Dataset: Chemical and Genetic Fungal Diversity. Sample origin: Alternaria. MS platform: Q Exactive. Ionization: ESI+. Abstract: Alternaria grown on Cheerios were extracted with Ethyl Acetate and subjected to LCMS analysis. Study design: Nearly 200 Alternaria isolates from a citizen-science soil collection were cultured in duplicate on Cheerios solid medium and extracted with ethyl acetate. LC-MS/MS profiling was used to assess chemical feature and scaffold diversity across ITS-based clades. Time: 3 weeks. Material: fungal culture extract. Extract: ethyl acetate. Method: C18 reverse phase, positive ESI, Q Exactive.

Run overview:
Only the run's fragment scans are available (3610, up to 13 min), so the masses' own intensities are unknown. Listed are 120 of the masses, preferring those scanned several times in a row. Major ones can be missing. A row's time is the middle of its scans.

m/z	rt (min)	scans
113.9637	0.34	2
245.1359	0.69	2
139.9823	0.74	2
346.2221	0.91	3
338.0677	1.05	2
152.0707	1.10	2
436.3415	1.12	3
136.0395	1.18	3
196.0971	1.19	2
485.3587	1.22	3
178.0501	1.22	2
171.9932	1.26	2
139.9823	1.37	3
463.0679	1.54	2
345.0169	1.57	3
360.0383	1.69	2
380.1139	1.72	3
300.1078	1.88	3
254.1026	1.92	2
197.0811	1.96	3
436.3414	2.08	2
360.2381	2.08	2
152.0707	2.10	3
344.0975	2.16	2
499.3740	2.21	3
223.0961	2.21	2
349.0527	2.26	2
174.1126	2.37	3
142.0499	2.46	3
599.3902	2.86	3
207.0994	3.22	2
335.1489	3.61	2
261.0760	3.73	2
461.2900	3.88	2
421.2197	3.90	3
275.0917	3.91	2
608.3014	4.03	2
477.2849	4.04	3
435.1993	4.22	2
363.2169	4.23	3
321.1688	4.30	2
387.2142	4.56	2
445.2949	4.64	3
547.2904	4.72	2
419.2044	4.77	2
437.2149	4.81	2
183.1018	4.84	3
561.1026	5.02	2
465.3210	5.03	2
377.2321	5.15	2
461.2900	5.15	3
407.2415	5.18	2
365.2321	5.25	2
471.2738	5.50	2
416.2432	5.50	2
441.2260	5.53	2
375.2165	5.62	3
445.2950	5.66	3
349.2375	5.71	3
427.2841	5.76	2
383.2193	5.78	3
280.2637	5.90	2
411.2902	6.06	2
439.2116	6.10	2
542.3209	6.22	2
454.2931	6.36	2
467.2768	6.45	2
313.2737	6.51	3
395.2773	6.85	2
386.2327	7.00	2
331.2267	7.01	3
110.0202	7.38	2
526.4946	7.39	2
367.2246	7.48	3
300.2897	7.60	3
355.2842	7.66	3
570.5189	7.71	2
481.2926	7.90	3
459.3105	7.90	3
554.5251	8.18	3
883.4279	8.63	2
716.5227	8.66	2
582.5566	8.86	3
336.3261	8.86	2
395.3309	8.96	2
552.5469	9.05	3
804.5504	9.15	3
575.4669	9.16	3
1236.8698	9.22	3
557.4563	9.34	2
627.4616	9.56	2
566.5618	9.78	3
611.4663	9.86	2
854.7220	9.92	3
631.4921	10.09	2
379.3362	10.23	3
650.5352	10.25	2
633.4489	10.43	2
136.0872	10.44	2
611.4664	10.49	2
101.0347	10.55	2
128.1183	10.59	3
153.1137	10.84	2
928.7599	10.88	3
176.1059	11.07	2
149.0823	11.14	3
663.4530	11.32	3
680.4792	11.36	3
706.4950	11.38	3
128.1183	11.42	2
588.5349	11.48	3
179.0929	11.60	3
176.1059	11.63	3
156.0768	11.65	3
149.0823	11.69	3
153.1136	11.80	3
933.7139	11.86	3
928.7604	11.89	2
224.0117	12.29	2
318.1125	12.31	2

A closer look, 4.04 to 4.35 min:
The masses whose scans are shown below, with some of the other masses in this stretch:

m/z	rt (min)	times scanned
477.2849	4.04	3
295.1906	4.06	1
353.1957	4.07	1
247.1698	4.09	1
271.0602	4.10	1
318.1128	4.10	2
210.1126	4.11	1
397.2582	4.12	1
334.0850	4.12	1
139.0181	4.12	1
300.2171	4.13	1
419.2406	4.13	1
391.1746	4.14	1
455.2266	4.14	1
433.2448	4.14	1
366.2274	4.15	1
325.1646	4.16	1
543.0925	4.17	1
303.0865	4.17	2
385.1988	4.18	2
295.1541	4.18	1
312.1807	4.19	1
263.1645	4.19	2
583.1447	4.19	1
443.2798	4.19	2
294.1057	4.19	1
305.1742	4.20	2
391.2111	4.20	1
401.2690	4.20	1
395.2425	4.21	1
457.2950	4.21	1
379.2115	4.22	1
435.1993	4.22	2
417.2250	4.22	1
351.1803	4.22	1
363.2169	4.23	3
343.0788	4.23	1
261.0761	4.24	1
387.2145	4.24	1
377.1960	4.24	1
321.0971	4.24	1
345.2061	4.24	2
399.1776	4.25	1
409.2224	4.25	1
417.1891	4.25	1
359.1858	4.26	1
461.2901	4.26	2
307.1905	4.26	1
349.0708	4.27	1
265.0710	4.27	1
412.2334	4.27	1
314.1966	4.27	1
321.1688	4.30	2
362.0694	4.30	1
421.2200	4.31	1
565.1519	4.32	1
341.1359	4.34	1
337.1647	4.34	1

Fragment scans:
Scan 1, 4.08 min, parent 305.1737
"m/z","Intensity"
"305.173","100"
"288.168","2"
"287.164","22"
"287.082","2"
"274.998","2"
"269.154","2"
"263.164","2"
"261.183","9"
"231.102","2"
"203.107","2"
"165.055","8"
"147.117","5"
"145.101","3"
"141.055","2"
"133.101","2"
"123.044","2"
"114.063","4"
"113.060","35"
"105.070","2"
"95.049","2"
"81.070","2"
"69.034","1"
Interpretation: Precursor loses H2O to 287.164, CO2 to 261.183. By mass alone: 147.117 C11H15+, 145.101 C11H13+, 123.044 C7H7O2+, 113.060 C6H9O2+, 95.049 C6H7O+. Ranked ion formulas (unconfirmed): C13H26ClN4O2+ 0.11.

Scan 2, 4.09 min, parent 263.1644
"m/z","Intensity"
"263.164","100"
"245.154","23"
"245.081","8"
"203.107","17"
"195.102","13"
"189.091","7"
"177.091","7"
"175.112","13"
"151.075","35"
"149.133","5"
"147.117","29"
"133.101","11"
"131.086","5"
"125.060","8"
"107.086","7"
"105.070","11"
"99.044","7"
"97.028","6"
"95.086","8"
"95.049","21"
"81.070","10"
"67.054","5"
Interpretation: Assigned ions: 245.154 C16H21O2+, 151.075 C9H11O2+, 147.117 C11H15+. Composition C16H23O3+; not identified further.

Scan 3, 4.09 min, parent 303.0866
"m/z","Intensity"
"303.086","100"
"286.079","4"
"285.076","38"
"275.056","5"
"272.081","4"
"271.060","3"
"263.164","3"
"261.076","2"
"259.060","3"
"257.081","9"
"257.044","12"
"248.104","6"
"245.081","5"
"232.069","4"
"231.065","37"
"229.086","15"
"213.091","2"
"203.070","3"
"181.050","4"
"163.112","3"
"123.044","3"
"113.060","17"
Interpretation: Ion C16H15O6+, likely [M+H]+ of C16H14O6; structure open.

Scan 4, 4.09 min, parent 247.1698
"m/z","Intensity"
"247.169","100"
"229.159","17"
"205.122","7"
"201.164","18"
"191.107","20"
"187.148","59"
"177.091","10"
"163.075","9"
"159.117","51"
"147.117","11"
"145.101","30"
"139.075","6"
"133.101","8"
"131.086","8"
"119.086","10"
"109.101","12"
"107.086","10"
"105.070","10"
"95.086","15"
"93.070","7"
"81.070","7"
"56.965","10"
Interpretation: Composition C16H23O2+; not identified further.

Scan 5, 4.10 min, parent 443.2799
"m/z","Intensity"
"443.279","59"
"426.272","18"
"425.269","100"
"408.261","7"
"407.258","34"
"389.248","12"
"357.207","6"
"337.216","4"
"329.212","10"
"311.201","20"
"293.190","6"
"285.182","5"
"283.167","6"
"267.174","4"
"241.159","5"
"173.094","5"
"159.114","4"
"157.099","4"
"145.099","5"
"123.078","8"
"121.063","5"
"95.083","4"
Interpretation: Assigned product ions: 425.269 C27H37O4+, 407.258 C27H35O3+, 389.248 C27H33O2+, 357.207 C22H29O4+, 329.212 C21H29O3+, 311.201 C21H27O2+. Composition C27H39O5+; not identified further.

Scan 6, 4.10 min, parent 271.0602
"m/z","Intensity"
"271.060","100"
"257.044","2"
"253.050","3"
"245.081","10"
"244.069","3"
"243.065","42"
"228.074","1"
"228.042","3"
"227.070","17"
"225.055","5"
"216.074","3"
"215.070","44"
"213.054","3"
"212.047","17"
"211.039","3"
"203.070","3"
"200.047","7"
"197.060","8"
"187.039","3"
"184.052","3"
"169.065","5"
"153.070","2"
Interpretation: Fragments: 243.065 C14H11O4+, 227.070 C14H11O3+, 215.070 C13H11O3+, 197.060 C13H9O2+. Composition C15H11O5+; not identified further.

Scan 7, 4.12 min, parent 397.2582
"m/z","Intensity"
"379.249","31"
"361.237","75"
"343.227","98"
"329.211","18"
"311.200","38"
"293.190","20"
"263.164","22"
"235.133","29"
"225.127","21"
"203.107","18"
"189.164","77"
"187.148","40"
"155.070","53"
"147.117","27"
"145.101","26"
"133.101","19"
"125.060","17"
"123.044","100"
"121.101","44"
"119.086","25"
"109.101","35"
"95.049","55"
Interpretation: Composition C22H37O6+; not identified further. Likely class: Prenol lipids.

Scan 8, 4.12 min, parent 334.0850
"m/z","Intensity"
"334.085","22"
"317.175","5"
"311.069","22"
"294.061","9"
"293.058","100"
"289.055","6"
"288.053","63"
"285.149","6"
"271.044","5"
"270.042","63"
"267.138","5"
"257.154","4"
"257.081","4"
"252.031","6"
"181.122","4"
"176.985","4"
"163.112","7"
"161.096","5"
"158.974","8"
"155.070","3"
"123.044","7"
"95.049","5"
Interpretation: By mass alone: 163.112 C11H15O+, 123.044 C7H7O2+.

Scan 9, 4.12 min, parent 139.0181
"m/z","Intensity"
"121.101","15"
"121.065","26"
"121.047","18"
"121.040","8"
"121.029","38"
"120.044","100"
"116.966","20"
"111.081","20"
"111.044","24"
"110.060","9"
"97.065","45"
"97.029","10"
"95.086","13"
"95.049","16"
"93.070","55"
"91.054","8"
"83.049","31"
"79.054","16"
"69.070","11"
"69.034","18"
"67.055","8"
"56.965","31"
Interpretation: Probably not a sample metabolite as such: calcium adduct ion, CaC4H7N2O+. A better scan would help confirm this.

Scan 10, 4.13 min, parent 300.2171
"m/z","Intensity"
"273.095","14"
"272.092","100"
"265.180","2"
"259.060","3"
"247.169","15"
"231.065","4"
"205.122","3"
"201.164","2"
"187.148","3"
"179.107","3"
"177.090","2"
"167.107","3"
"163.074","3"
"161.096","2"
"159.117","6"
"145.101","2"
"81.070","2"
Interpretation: Peaks explained: 247.169 C16H23O2+, 159.117 C12H15+. Tentative composition C16H30NO4+. Some main peaks are unassigned, so the spectrum may be mixed.

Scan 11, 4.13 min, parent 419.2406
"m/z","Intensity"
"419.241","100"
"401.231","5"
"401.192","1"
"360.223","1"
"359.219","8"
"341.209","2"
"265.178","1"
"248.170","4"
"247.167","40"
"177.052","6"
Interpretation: Fragment formulas: 401.231 C22H34NaO5+, 359.219 C20H32NaO4+, 247.167 C14H24NaO2+, 177.052 C8H10NaO3+. Ion C22H36NaO6+, likely [M+Na]+ of C22H36O6; structure open.

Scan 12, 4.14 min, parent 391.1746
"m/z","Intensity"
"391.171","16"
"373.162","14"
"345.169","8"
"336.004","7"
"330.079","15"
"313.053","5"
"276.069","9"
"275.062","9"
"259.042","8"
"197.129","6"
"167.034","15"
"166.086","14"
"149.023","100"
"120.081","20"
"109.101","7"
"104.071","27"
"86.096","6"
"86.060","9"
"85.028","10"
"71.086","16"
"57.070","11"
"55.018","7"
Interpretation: [M+K]+ of C17H28N4O4; a weak lead is Posatirelin, CC(C)CC(NC(=O)C1CCCC(=O)N1)C(=O)N1CCCC1C(N)=O or something close to it.

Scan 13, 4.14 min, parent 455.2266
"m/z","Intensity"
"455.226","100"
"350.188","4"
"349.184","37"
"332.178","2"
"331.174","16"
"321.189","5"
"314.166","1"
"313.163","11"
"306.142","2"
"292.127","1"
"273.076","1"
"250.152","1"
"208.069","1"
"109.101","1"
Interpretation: Fragments: 349.184 C15H26N4NaO4+, 331.174 C15H24N4NaO3+, 321.189 C14H26N4NaO3+, 313.163 C15H22N4NaO2+, 306.142 C13H21N3NaO4+. [M+Na]+ of C22H32N4O5; a weak lead is CC(C)CC1NC(=O)C(C)N(C)C(=O)CNC(=O)C(C(O)c2ccccc2)N(C)C1=O or something close to it.

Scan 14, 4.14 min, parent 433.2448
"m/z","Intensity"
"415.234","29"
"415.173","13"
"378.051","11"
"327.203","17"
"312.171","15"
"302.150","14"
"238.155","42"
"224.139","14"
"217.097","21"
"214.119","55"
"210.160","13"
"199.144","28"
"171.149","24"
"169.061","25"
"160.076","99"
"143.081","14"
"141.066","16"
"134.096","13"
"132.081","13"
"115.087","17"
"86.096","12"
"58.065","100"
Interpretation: Comes out with scan 13, and together they fit one molecule, C22H32N4O5, as [M+Na]+ there and [M+H]+ here. Precursor loses H2O to 415.234. [M+H]+ of C22H32N4O5; a weak lead is CC(C)CC1NC(=O)C(C)N(C)C(=O)CNC(=O)C(C(O)c2ccccc2)N(C)C1=O or something close to it. Likely class: Carboxylic acids and derivatives.

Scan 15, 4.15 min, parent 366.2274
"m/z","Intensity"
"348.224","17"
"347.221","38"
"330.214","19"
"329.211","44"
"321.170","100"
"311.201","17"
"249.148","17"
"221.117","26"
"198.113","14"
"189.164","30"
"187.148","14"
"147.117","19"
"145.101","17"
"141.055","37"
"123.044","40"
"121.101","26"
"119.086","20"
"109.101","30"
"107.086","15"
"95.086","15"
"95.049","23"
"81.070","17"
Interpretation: Precursor loses C2H7N to 321.170. Ion C20H32NO5+, likely [M+NH4]+ of C20H28O5; structure open.

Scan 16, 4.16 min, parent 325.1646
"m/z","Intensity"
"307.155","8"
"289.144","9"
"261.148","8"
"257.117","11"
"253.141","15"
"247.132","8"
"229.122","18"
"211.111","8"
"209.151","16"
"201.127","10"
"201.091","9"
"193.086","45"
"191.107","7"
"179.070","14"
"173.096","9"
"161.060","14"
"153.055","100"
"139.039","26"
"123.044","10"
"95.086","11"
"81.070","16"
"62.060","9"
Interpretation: Ion C17H25O6+, likely [M+H]+ of C17H24O6; structure open.

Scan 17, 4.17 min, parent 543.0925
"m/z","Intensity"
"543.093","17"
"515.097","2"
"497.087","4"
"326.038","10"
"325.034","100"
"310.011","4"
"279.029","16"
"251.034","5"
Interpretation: Not annotated.

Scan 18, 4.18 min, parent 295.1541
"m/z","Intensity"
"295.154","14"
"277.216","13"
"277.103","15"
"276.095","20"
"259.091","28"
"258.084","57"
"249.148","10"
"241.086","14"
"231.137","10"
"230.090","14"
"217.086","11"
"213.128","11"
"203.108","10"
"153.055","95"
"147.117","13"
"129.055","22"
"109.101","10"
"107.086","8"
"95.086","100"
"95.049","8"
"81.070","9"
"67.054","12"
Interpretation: Precursor loses CH2O2 to 249.148. Ion C16H23O5+, likely [M+H]+ of C16H22O5; structure open.

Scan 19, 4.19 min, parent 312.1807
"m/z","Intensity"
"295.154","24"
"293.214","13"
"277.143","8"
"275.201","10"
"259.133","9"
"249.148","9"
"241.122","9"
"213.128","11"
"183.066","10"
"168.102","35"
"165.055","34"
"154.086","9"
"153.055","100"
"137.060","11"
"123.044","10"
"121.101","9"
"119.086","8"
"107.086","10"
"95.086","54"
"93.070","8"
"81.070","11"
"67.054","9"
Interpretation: Appears at about the same time as scan 18, and the two masses fit one molecule, C16H22O5, as [M+H]+ there and [M+NH4]+ here. The ion is then C16H26NO5+.

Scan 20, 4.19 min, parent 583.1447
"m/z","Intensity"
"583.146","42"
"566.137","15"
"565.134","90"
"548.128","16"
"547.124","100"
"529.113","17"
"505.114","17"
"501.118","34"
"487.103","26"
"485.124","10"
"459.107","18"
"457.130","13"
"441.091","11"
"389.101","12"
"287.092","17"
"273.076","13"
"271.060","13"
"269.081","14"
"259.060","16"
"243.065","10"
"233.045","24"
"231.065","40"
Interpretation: Ion C29H27O13+, likely [M+H]+ of C29H26O13; structure open.

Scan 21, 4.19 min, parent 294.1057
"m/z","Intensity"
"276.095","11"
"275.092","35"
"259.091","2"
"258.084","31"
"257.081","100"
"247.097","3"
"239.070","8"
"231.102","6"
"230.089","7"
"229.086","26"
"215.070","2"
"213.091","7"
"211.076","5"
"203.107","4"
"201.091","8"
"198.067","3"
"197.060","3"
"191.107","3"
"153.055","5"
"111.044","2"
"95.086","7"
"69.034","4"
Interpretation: Ion C15H17O6+, likely [M+H]+ of C15H16O6; structure open. The selected precursor is its M+1 isotope peak.

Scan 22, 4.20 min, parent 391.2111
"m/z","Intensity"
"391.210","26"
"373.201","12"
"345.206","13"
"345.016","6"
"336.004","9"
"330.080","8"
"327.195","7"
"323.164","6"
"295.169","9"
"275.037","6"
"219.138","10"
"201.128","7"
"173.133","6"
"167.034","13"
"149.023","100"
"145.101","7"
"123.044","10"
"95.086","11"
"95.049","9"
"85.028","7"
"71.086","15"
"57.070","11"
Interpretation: Composition C22H31O6+; not identified further.

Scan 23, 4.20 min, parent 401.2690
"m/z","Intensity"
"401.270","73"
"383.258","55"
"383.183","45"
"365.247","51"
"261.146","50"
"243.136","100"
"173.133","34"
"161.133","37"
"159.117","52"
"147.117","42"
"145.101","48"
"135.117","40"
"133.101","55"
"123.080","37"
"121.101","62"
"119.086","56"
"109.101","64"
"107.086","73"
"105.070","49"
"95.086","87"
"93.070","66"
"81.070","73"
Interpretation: Precursor loses H2O to 383.258, 2 H2O to 365.247. Composition C25H37O4+; not identified further.

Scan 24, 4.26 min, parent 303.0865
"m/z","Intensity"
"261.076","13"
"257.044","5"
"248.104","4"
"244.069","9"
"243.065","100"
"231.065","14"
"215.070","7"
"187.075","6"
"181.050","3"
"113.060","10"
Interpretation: Composition C16H15O6+; not identified further.

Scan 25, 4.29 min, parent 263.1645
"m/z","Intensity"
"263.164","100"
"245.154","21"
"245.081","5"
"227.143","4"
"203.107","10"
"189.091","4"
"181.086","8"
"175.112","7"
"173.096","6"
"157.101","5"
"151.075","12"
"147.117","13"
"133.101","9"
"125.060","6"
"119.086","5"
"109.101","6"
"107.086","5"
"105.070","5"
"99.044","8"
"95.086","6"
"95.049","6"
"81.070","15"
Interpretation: Composition C16H23O3+; not identified further.
Chance of each structure for C16H24O4 [M+H-H2O]+: CC1CCCC=CC2CC(O)CC2C(O)C=CC(=O)O1 0.28 | none of these 0.72

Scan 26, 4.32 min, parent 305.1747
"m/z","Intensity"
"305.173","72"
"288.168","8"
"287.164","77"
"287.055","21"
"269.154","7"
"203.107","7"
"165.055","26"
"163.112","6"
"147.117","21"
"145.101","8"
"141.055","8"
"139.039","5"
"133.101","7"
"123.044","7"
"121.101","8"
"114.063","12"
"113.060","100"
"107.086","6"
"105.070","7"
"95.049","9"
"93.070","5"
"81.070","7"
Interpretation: Fragment formulas: 287.164 C18H23O3+, 165.055 C9H9O3+, 113.060 C6H9O2+. Composition C18H25O4+; not identified further.

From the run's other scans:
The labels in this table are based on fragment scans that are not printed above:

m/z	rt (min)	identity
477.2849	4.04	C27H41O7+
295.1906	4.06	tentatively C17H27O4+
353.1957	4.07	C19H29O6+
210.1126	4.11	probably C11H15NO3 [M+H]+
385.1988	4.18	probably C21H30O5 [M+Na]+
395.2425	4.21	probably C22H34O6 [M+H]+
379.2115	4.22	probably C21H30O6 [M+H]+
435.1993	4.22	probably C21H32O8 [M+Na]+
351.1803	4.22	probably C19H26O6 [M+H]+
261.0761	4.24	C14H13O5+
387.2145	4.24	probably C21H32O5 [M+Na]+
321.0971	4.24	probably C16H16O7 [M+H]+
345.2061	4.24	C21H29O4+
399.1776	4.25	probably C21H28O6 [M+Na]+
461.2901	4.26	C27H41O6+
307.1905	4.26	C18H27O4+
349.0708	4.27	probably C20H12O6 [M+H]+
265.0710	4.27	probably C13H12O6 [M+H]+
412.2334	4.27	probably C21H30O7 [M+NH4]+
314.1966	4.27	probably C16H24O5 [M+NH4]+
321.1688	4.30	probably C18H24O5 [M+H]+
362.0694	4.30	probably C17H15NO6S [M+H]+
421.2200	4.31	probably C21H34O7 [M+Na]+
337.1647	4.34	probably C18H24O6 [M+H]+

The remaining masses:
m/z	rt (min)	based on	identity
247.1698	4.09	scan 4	C16H23O2+
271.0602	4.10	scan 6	C15H11O5+
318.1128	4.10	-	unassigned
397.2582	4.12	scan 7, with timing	probably [M+H]+ of the molecule that gives 419.2406 (C22H36O6)
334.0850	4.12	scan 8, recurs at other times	unassigned (perhaps background, or a peak's tail)
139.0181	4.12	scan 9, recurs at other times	probably a calcium adduct ion (perhaps background, or a peak's tail)
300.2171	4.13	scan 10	tentatively C16H30NO4+ (the spectrum may be mixed)
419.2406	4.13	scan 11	probably C22H36O6 [M+Na]+
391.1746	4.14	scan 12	tentatively Posatirelin or an isomer, C17H28N4O4 [M+K]+
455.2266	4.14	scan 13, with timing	probably [M+Na]+ of the molecule that gives 433.2448 (C22H32N4O5)
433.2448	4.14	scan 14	tentatively CC(C)CC1NC(=O)C(C)N(C)C(=O)CNC(=O)C(C(O)c2ccccc2)N(C)C1=O or an isomer, C22H32N4O5 [M+H]+
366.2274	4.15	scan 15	probably C20H28O5 [M+NH4]+
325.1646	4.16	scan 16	probably C17H24O6 [M+H]+
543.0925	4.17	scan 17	unassigned
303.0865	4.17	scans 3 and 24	probably C16H14O6 [M+H]+
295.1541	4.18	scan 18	probably C16H22O5 [M+H]+
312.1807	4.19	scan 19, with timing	probably [M+NH4]+ of the molecule that gives 295.1541 (C16H22O5)
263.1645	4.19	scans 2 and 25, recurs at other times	C16H23O3+ (perhaps background, or a peak's tail)
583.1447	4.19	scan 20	probably C29H26O13 [M+H]+
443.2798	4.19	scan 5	C27H39O5+
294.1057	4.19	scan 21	perhaps an isotope peak of C15H17O6+
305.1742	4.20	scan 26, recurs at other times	C18H25O4+ (perhaps background, or a peak's tail)
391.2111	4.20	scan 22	C22H31O6+
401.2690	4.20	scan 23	C25H37O4+
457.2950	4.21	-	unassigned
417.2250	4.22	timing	probably [M+Na]+ of the molecule that gives 395.2425 (C22H34O6)
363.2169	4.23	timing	probably [M+H]+ of the molecule that gives 385.1988 (C21H30O5)
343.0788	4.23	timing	probably [M+Na]+ of the molecule that gives 321.0971 (C16H16O7)
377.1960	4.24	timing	probably [M+H-H2O]+ of the molecule that gives 412.2334 (C21H30O7)
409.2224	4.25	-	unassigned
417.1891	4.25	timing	probably [M+Na]+ of the molecule that gives 412.2334 (C21H30O7)
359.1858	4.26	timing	probably [M+H-2H2O]+ of the molecule that gives 412.2334 (C21H30O7)
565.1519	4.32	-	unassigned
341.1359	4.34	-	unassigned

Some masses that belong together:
- At 4.13 min, 2 masses probably come from one molecule, C22H36O6: 419.2406 [M+Na]+ and 397.2582 [M+H]+.
- At 4.14 min, 2 masses probably come from one molecule, tentatively CC(C)CC1NC(=O)C(C)N(C)C(=O)CNC(=O)C(C(O)c2ccccc2)N(C)C1=O or an isomer (C22H32N4O5): 433.2448 [M+H]+ and 455.2266 [M+Na]+.
- At 4.18 min, 2 masses probably come from one molecule, C21H30O5: 385.1988 [M+Na]+ and 363.2169 [M+H]+.
- At 4.18 min, 2 masses probably come from one molecule, C16H22O5: 295.1541 [M+H]+ and 312.1807 [M+NH4]+.
- At 4.21 min, 2 masses probably come from one molecule, C22H34O6: 395.2425 [M+H]+ and 417.2250 [M+Na]+.
- At 4.24 min, 2 masses probably come from one molecule, C16H16O7: 321.0971 [M+H]+ and 343.0788 [M+Na]+.
- At 4.27 min, 4 masses probably come from one molecule, C21H30O7: 412.2334 [M+NH4]+, 417.1891 [M+Na]+, 377.1960 [M+H-H2O]+ and 359.1858 [M+H-2H2O]+.